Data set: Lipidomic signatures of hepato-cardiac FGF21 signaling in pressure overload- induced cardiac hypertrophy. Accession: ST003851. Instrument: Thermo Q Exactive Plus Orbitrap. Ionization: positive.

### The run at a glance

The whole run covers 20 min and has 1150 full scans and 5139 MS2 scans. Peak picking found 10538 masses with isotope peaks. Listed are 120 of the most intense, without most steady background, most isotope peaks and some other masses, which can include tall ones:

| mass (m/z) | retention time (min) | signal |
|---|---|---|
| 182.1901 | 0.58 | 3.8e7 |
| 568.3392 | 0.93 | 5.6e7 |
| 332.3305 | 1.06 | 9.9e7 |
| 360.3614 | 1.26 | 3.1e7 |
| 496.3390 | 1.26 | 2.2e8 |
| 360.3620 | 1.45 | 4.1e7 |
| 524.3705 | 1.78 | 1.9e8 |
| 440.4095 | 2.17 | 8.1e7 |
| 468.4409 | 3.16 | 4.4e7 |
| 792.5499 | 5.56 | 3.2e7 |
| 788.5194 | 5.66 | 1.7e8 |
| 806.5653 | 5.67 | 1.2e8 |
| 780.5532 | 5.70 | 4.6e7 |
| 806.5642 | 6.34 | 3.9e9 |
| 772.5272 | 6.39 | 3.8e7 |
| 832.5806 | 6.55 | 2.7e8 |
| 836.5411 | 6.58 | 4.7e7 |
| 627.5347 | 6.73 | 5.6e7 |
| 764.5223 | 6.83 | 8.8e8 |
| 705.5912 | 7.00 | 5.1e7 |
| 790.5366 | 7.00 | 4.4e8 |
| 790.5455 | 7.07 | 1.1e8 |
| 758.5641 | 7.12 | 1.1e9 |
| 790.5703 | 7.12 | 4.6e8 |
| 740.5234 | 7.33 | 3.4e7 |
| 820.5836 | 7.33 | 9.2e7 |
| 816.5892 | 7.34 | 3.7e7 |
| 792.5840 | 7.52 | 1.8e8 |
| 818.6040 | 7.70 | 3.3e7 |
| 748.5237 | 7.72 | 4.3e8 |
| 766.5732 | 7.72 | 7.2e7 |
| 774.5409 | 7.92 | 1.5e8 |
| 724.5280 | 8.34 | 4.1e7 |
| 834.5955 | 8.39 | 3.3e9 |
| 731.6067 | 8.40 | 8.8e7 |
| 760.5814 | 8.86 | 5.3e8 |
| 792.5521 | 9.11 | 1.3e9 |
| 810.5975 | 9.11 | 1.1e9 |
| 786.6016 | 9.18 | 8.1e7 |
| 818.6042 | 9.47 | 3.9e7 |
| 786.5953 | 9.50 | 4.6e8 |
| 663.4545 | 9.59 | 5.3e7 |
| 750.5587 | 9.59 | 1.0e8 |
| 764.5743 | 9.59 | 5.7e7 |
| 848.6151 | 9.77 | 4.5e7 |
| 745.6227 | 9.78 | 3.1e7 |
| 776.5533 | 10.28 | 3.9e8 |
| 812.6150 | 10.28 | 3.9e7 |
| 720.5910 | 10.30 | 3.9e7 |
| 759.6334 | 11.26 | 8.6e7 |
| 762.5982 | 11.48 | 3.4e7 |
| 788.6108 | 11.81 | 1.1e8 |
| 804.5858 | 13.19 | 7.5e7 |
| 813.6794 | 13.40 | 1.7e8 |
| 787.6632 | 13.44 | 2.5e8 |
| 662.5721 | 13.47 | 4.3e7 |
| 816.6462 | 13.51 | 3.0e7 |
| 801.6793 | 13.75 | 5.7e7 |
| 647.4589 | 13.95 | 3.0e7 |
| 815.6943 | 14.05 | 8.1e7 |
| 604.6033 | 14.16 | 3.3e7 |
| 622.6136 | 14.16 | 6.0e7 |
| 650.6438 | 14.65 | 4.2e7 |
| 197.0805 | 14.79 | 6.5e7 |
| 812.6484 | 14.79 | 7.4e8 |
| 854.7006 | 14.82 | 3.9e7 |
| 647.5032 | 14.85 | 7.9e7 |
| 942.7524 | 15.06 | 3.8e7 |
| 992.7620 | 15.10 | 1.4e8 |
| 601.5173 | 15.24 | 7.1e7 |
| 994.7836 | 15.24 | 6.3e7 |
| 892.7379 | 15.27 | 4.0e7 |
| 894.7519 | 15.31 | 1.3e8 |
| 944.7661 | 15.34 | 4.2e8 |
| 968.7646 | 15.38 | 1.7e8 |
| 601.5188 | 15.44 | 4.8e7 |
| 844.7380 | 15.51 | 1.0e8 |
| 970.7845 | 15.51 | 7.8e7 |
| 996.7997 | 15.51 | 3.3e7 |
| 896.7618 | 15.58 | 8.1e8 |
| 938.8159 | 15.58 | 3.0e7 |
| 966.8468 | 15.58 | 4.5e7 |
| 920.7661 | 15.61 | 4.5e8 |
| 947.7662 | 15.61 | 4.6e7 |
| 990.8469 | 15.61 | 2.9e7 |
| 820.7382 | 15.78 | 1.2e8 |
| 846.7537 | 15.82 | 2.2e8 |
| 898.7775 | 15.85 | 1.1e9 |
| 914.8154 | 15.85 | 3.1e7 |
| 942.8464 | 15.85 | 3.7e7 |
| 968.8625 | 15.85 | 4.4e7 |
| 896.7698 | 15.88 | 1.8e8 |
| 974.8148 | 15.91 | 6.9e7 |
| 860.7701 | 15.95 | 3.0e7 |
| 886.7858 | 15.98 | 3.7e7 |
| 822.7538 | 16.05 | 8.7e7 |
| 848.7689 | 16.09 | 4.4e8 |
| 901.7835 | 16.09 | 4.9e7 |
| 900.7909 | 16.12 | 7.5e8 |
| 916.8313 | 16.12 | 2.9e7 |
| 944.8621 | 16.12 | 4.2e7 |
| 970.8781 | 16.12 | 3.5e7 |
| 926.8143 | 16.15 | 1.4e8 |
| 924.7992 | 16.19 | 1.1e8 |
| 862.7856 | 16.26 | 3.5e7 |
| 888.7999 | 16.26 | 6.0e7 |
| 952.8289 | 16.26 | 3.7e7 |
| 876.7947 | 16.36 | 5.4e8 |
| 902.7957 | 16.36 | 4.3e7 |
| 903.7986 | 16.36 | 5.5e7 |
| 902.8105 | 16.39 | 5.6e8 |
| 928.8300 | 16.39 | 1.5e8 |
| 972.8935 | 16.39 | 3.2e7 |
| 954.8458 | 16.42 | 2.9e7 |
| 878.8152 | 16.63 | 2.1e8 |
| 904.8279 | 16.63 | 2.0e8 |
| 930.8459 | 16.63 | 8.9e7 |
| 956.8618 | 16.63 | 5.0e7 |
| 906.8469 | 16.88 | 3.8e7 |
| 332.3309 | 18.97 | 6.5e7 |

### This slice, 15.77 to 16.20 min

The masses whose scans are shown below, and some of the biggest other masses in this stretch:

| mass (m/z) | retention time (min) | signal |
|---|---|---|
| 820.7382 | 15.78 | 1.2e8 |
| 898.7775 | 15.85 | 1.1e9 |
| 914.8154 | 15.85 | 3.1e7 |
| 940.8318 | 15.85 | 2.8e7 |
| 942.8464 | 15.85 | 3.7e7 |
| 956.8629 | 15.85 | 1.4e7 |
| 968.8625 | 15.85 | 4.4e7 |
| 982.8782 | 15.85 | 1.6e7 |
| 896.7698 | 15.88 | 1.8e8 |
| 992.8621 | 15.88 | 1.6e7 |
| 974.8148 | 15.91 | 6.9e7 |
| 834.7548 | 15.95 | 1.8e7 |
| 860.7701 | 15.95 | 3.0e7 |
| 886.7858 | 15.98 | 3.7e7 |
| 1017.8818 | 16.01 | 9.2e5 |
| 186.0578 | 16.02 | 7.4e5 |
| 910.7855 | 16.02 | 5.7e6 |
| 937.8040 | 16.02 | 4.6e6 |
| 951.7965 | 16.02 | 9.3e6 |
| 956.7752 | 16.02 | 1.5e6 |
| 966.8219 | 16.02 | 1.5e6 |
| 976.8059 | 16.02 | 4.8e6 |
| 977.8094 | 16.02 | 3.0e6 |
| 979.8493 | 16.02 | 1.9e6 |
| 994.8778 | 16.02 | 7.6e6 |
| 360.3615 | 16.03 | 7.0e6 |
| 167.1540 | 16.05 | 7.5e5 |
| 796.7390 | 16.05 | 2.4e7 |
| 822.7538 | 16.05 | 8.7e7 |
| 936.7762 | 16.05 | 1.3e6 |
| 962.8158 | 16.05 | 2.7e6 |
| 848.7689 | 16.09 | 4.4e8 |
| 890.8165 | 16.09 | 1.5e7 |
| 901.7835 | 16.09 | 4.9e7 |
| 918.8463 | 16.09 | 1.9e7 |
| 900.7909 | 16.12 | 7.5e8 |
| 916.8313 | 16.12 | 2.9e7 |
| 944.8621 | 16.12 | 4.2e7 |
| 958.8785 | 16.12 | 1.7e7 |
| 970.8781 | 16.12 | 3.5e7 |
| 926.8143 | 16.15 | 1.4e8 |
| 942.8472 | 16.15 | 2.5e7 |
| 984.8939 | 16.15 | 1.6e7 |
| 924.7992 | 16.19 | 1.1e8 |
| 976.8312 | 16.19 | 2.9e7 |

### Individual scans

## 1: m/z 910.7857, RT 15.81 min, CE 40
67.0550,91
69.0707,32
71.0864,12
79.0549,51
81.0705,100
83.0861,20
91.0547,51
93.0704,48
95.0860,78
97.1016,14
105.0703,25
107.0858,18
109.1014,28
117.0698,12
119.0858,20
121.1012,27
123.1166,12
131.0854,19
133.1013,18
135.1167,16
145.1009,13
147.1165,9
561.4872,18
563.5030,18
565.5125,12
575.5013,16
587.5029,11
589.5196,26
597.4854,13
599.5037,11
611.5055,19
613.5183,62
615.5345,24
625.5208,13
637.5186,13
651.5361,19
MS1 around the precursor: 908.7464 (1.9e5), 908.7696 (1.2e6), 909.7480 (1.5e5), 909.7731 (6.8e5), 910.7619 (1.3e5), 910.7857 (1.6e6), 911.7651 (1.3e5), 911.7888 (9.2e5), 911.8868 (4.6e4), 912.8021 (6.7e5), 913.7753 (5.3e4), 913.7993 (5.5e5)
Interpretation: Tentative composition C58H104NO6+.
Assigned peaks:
- 67.0550 = C5H7+
- 69.0707 = C5H9+
- 71.0864 = C5H11+
- 79.0549 = C6H7+
- 81.0705 = C6H9+
- 83.0861 = C6H11+
- 91.0547 = C7H7+
- 93.0704 = C7H9+
- 95.0860 = C7H11+
- 97.1016 = C7H13+
- 105.0703 = C8H9+
- 107.0858 = C8H11+
- 109.1014 = C8H13+
- 117.0698 = C9H9+
- 119.0858 = C9H11+
- 121.1012 = C9H13+
- 123.1166 = C9H15+
- 131.0854 = C10H11+
- 133.1013 = C10H13+
- 135.1167 = C10H15+
- 145.1009 = C11H13+
- 147.1165 = C11H15+
- 561.4872 = C36H65O4+
- 563.5030 = C36H67O4+
- 587.5029 = C38H67O4+
- 589.5196 = C38H69O4+
- 599.5037 = C39H67O4+
- 611.5055 = C40H67O4+
- 613.5183 = C40H69O4+
- 615.5345 = C40H71O4+
- 625.5208 = C41H69O4+
- 637.5186 = C42H69O4+
- 651.5361 = C43H71O4+

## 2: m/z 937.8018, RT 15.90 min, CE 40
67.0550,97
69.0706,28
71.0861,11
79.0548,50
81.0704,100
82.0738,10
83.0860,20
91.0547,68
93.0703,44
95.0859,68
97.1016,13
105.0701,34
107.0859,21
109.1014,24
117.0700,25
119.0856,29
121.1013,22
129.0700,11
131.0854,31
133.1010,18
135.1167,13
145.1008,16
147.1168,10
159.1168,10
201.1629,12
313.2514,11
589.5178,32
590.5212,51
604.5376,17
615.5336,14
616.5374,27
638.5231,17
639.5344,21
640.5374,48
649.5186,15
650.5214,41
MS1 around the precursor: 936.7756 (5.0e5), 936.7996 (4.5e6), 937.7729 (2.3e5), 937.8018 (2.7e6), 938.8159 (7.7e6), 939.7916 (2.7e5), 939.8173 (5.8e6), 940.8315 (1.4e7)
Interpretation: By mass alone: 159.1168 C12H15+, 147.1168 C11H15+, 145.1008 C11H13+, 135.1167 C10H15+, 133.1010 C10H13+, 131.0854 C10H11+, 129.0700 C10H9+, 121.1013 C9H13+, 119.0856 C9H11+, 117.0700 C9H9+, 109.1014 C8H13+, 107.0859 C8H11+, 105.0701 C8H9+, 97.1016 C7H13+, 95.0859 C7H11+, 93.0703 C7H9+, 91.0547 C7H7+, 83.0860 C6H11+, 81.0704 C6H9+, 79.0548 C6H7+, 71.0861 C5H11+, 69.0706 C5H9+, 67.0550 C5H7+.

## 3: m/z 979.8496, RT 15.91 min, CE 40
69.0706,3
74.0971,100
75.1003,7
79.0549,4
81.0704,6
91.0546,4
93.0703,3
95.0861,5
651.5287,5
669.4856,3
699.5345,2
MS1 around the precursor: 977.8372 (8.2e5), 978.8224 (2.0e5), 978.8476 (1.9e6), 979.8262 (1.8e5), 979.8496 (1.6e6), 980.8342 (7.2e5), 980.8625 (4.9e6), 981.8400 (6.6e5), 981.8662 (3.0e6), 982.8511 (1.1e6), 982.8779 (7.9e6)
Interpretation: Composition C63H112NO6+; not identified further. Class: Glycerolipids. What was isolated is the M+1 isotope of that ion.

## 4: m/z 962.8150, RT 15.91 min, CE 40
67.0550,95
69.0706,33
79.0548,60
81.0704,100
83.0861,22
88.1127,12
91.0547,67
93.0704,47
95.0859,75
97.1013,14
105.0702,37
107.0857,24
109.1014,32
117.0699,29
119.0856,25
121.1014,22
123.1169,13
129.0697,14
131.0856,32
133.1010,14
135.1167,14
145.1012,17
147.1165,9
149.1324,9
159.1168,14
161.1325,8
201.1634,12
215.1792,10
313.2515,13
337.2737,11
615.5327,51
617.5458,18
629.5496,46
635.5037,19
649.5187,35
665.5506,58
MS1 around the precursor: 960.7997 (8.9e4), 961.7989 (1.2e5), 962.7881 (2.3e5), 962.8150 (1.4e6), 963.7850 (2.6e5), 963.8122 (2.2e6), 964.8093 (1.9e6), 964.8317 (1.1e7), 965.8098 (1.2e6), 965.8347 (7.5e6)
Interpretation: By mass alone: 161.1325 C12H17+, 159.1168 C12H15+, 149.1324 C11H17+, 147.1165 C11H15+, 145.1012 C11H13+, 135.1167 C10H15+, 133.1010 C10H13+, 131.0856 C10H11+, 129.0697 C10H9+, 123.1169 C9H15+, 121.1014 C9H13+, 119.0856 C9H11+, 117.0699 C9H9+, 109.1014 C8H13+, 107.0857 C8H11+, 105.0702 C8H9+, 97.1013 C7H13+, 95.0859 C7H11+, 93.0704 C7H9+, 91.0547 C7H7+, 88.1127 C5H14N+, 83.0861 C6H11+, 81.0704 C6H9+, 79.0548 C6H7+, 69.0706 C5H9+, 67.0550 C5H7+.

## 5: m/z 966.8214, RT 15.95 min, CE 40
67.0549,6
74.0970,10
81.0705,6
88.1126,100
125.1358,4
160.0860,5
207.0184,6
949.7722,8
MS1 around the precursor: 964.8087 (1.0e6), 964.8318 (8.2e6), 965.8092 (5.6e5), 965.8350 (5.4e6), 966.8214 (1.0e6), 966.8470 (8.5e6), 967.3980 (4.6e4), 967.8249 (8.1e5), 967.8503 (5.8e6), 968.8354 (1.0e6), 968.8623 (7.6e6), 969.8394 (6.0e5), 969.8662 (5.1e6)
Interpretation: By mass alone: 88.1126 C5H14N+, 81.0705 C6H9+, 74.0970 C4H12N+, 67.0549 C5H7+. The spectrum may be mixed.

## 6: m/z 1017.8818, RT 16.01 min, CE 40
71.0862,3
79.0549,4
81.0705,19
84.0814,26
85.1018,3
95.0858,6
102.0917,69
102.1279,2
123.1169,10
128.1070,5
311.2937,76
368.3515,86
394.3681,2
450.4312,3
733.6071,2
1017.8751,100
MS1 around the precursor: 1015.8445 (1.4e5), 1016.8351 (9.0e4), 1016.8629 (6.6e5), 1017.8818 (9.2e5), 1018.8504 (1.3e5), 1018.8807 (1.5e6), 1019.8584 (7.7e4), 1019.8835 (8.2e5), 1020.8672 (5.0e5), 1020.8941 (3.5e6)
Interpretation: By mass alone: 123.1169 C9H15+, 95.0858 C7H11+, 84.0814 C5H10N+, 81.0705 C6H9+.

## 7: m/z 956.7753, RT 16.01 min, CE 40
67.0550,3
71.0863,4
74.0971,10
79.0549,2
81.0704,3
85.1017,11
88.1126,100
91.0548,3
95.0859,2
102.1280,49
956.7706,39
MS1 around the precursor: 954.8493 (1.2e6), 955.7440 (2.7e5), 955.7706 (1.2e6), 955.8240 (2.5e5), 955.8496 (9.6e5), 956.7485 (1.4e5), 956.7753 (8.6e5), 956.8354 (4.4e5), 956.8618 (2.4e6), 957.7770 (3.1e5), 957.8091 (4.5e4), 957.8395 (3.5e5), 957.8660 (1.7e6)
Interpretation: Composition C61H104NaO6+; not identified further. What was isolated is the M+1 isotope of that ion. The spectrum may be mixed.

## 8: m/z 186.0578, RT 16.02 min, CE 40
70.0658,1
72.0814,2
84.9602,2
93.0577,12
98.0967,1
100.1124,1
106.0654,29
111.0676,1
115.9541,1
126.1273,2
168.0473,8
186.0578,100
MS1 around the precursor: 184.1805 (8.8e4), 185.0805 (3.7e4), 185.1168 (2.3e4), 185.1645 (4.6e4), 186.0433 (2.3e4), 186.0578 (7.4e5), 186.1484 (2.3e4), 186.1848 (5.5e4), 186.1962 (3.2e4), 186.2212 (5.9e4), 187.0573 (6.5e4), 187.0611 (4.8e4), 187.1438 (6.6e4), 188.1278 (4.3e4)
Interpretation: Tentative composition C8H12NO2S+. This spectrum alone may not be enough to confirm it.
Assigned peaks:
- 72.0814 = C4H10N+
- 93.0577 = C6H7N+•
- 106.0654 = C7H8N+ loss of CH4O2S
- 168.0473 = C8H10NOS+ loss of H2O
- 186.0578 = C8H12NO2S+ precursor

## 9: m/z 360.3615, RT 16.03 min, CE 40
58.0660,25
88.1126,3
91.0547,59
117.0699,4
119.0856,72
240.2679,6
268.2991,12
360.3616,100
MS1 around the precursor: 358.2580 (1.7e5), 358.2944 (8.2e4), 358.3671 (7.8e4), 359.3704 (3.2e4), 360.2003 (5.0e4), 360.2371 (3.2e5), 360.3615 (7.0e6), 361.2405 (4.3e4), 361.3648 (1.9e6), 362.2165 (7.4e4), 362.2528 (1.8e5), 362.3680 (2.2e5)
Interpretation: Composition C25H46N+; not identified further. Class: Benzene and substituted derivatives.
Assigned peaks:
- 58.0660 = C3H8N+
- 88.1126 = C5H14N+
- 91.0547 = C7H7+
- 117.0699 = C9H9+
- 119.0856 = C9H11+
- 240.2679 = C16H34N+
- 268.2991 = C18H38N+ loss of C7H8
- 360.3616 = C25H46N+ precursor

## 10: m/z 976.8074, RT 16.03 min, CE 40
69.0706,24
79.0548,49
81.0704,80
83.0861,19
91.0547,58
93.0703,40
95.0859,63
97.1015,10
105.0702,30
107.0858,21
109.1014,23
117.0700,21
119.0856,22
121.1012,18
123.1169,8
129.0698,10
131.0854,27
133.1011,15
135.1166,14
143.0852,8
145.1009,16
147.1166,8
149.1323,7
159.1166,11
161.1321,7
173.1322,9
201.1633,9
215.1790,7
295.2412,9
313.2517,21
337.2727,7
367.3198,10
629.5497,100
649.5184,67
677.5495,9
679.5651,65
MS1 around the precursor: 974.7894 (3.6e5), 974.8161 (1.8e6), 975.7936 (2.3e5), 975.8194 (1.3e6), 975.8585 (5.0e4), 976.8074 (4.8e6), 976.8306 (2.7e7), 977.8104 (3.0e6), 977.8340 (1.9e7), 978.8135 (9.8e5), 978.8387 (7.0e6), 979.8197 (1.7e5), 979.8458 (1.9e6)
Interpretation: By mass alone: 173.1322 C13H17+, 161.1321 C12H17+, 159.1166 C12H15+, 149.1323 C11H17+, 147.1166 C11H15+, 145.1009 C11H13+, 143.0852 C11H11+, 135.1166 C10H15+, 133.1011 C10H13+, 131.0854 C10H11+, 129.0698 C10H9+, 123.1169 C9H15+, 121.1012 C9H13+, 119.0856 C9H11+, 117.0700 C9H9+, 109.1014 C8H13+, 107.0858 C8H11+, 105.0702 C8H9+, 97.1015 C7H13+, 95.0859 C7H11+, 93.0703 C7H9+, 91.0547 C7H7+, 83.0861 C6H11+, 81.0704 C6H9+, 79.0548 C6H7+, 69.0706 C5H9+. The spectrum may be mixed.

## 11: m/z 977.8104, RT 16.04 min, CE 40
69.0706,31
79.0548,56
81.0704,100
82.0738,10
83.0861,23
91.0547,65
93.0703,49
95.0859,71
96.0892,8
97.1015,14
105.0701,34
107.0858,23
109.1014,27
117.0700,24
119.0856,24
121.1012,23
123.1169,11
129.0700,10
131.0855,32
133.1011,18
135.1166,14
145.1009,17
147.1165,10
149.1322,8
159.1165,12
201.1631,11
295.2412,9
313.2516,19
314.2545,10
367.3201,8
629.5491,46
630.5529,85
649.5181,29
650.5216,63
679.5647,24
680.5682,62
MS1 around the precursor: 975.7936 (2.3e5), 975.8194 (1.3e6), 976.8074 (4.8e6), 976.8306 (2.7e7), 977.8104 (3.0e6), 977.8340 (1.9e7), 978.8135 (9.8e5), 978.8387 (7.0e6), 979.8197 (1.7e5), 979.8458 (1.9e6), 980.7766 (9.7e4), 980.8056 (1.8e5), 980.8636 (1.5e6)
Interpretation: By mass alone: 159.1165 C12H15+, 149.1322 C11H17+, 147.1165 C11H15+, 145.1009 C11H13+, 135.1166 C10H15+, 133.1011 C10H13+, 131.0855 C10H11+, 129.0700 C10H9+, 123.1169 C9H15+, 121.1012 C9H13+, 119.0856 C9H11+, 117.0700 C9H9+, 109.1014 C8H13+, 107.0858 C8H11+, 105.0701 C8H9+, 97.1015 C7H13+, 95.0859 C7H11+, 93.0703 C7H9+, 91.0547 C7H7+, 83.0861 C6H11+, 81.0704 C6H9+, 79.0548 C6H7+, 69.0706 C5H9+. The spectrum may be mixed.

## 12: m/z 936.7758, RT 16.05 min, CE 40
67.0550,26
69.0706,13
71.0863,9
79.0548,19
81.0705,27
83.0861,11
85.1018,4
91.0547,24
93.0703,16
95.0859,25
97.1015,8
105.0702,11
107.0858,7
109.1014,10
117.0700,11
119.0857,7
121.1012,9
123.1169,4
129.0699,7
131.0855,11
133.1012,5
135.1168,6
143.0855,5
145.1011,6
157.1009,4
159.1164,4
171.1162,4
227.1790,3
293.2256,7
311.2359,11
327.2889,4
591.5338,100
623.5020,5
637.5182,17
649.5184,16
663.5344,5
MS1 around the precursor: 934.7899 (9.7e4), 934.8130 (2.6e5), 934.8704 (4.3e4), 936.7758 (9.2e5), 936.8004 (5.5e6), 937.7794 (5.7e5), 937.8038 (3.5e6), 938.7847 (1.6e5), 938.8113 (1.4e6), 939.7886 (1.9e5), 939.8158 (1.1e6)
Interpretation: By mass alone: 145.1011 C11H13+, 135.1168 C10H15+, 133.1012 C10H13+, 131.0855 C10H11+, 129.0699 C10H9+, 121.1012 C9H13+, 119.0857 C9H11+, 117.0700 C9H9+, 109.1014 C8H13+, 107.0858 C8H11+, 105.0702 C8H9+, 97.1015 C7H13+, 95.0859 C7H11+, 93.0703 C7H9+, 91.0547 C7H7+, 83.0861 C6H11+, 81.0705 C6H9+, 79.0548 C6H7+, 71.0863 C5H11+, 69.0706 C5H9+, 67.0550 C5H7+. The spectrum may be mixed.

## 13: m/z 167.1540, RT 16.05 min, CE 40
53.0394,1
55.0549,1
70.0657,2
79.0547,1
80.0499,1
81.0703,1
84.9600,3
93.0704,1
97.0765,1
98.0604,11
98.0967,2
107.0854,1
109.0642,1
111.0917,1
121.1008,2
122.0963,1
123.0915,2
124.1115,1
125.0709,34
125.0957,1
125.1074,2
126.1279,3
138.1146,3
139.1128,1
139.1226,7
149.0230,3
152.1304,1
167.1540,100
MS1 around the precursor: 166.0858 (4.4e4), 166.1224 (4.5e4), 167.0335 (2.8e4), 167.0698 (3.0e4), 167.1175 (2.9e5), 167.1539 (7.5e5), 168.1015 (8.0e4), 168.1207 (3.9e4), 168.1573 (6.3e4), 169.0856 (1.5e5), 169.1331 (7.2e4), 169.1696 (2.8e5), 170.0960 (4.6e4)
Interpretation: Tentative composition C10H19N2+.

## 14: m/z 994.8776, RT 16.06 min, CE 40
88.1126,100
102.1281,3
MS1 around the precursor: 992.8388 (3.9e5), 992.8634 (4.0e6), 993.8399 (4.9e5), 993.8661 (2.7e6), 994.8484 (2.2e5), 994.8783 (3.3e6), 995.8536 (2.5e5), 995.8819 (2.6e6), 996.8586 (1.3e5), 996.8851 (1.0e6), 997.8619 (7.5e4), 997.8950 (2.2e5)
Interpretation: Tentative composition C64H116NO6+.

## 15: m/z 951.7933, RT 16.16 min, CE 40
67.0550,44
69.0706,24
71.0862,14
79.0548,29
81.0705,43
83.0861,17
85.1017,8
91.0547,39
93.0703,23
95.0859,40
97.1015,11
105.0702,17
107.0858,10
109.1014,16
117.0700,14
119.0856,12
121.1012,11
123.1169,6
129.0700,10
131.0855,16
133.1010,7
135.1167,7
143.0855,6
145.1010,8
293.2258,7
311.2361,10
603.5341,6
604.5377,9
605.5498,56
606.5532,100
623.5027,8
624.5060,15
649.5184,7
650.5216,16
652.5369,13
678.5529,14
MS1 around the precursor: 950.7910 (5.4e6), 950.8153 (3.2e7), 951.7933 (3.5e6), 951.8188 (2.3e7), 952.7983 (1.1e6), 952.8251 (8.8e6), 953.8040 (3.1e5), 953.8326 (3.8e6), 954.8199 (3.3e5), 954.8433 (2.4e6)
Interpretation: By mass alone: 145.1010 C11H13+, 143.0855 C11H11+, 135.1167 C10H15+, 133.1010 C10H13+, 131.0855 C10H11+, 129.0700 C10H9+, 123.1169 C9H15+, 121.1012 C9H13+, 119.0856 C9H11+, 117.0700 C9H9+, 109.1014 C8H13+, 107.0858 C8H11+, 105.0702 C8H9+, 97.1015 C7H13+, 95.0859 C7H11+, 93.0703 C7H9+, 91.0547 C7H7+, 85.1017 C6H13+, 83.0861 C6H11+, 81.0705 C6H9+, 79.0548 C6H7+, 71.0862 C5H11+, 69.0706 C5H9+, 67.0550 C5H7+. The spectrum may be mixed.

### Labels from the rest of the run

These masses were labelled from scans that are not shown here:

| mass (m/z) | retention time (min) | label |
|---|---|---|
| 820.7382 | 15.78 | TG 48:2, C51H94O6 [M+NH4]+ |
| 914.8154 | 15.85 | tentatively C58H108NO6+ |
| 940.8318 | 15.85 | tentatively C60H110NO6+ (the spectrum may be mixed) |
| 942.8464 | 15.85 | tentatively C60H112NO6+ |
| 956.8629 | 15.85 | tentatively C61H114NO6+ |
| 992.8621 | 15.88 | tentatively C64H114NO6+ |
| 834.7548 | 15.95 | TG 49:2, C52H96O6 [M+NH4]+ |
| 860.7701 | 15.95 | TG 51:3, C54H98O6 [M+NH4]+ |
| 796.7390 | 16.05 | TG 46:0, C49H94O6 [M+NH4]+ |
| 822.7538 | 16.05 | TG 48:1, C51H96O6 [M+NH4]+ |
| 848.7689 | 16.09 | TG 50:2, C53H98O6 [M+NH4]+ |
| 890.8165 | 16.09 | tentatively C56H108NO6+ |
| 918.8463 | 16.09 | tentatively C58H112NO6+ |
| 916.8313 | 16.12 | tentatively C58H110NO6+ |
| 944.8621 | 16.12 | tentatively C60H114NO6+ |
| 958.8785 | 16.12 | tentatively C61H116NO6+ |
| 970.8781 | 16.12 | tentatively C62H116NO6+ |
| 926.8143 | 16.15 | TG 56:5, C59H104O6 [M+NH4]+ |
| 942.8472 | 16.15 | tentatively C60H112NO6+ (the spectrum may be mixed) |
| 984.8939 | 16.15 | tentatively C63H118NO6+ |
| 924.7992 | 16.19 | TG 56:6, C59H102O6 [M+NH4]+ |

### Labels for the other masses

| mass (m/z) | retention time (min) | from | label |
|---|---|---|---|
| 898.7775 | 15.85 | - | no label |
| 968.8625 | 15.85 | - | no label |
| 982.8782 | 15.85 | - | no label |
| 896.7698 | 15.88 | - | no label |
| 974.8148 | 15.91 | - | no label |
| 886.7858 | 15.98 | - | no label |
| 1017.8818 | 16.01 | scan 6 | no label |
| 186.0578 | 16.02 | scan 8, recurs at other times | tentatively C8H12NO2S+ (perhaps background, or a peak's tail) |
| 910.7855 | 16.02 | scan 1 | tentatively C58H104NO6+ |
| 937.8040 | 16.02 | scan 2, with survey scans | probably an isotope peak of 936.8005 |
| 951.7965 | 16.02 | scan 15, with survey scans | probably an isotope peak of 950.7944 |
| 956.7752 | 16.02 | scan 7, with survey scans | probably an isotope peak of 955.7706 |
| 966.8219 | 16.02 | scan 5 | no label |
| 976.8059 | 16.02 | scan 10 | no label |
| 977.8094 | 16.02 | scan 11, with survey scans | probably an isotope peak of 976.8059 |
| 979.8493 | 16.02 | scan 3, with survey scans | probably an isotope peak of 976.8282 |
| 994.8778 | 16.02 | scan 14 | tentatively C64H116NO6+ |
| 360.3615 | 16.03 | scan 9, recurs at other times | C25H46N+ (perhaps background, or a peak's tail) |
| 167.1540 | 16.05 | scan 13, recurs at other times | tentatively C10H19N2+ (perhaps background, or a peak's tail) |
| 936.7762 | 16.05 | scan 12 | no label |
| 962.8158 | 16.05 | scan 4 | no label |
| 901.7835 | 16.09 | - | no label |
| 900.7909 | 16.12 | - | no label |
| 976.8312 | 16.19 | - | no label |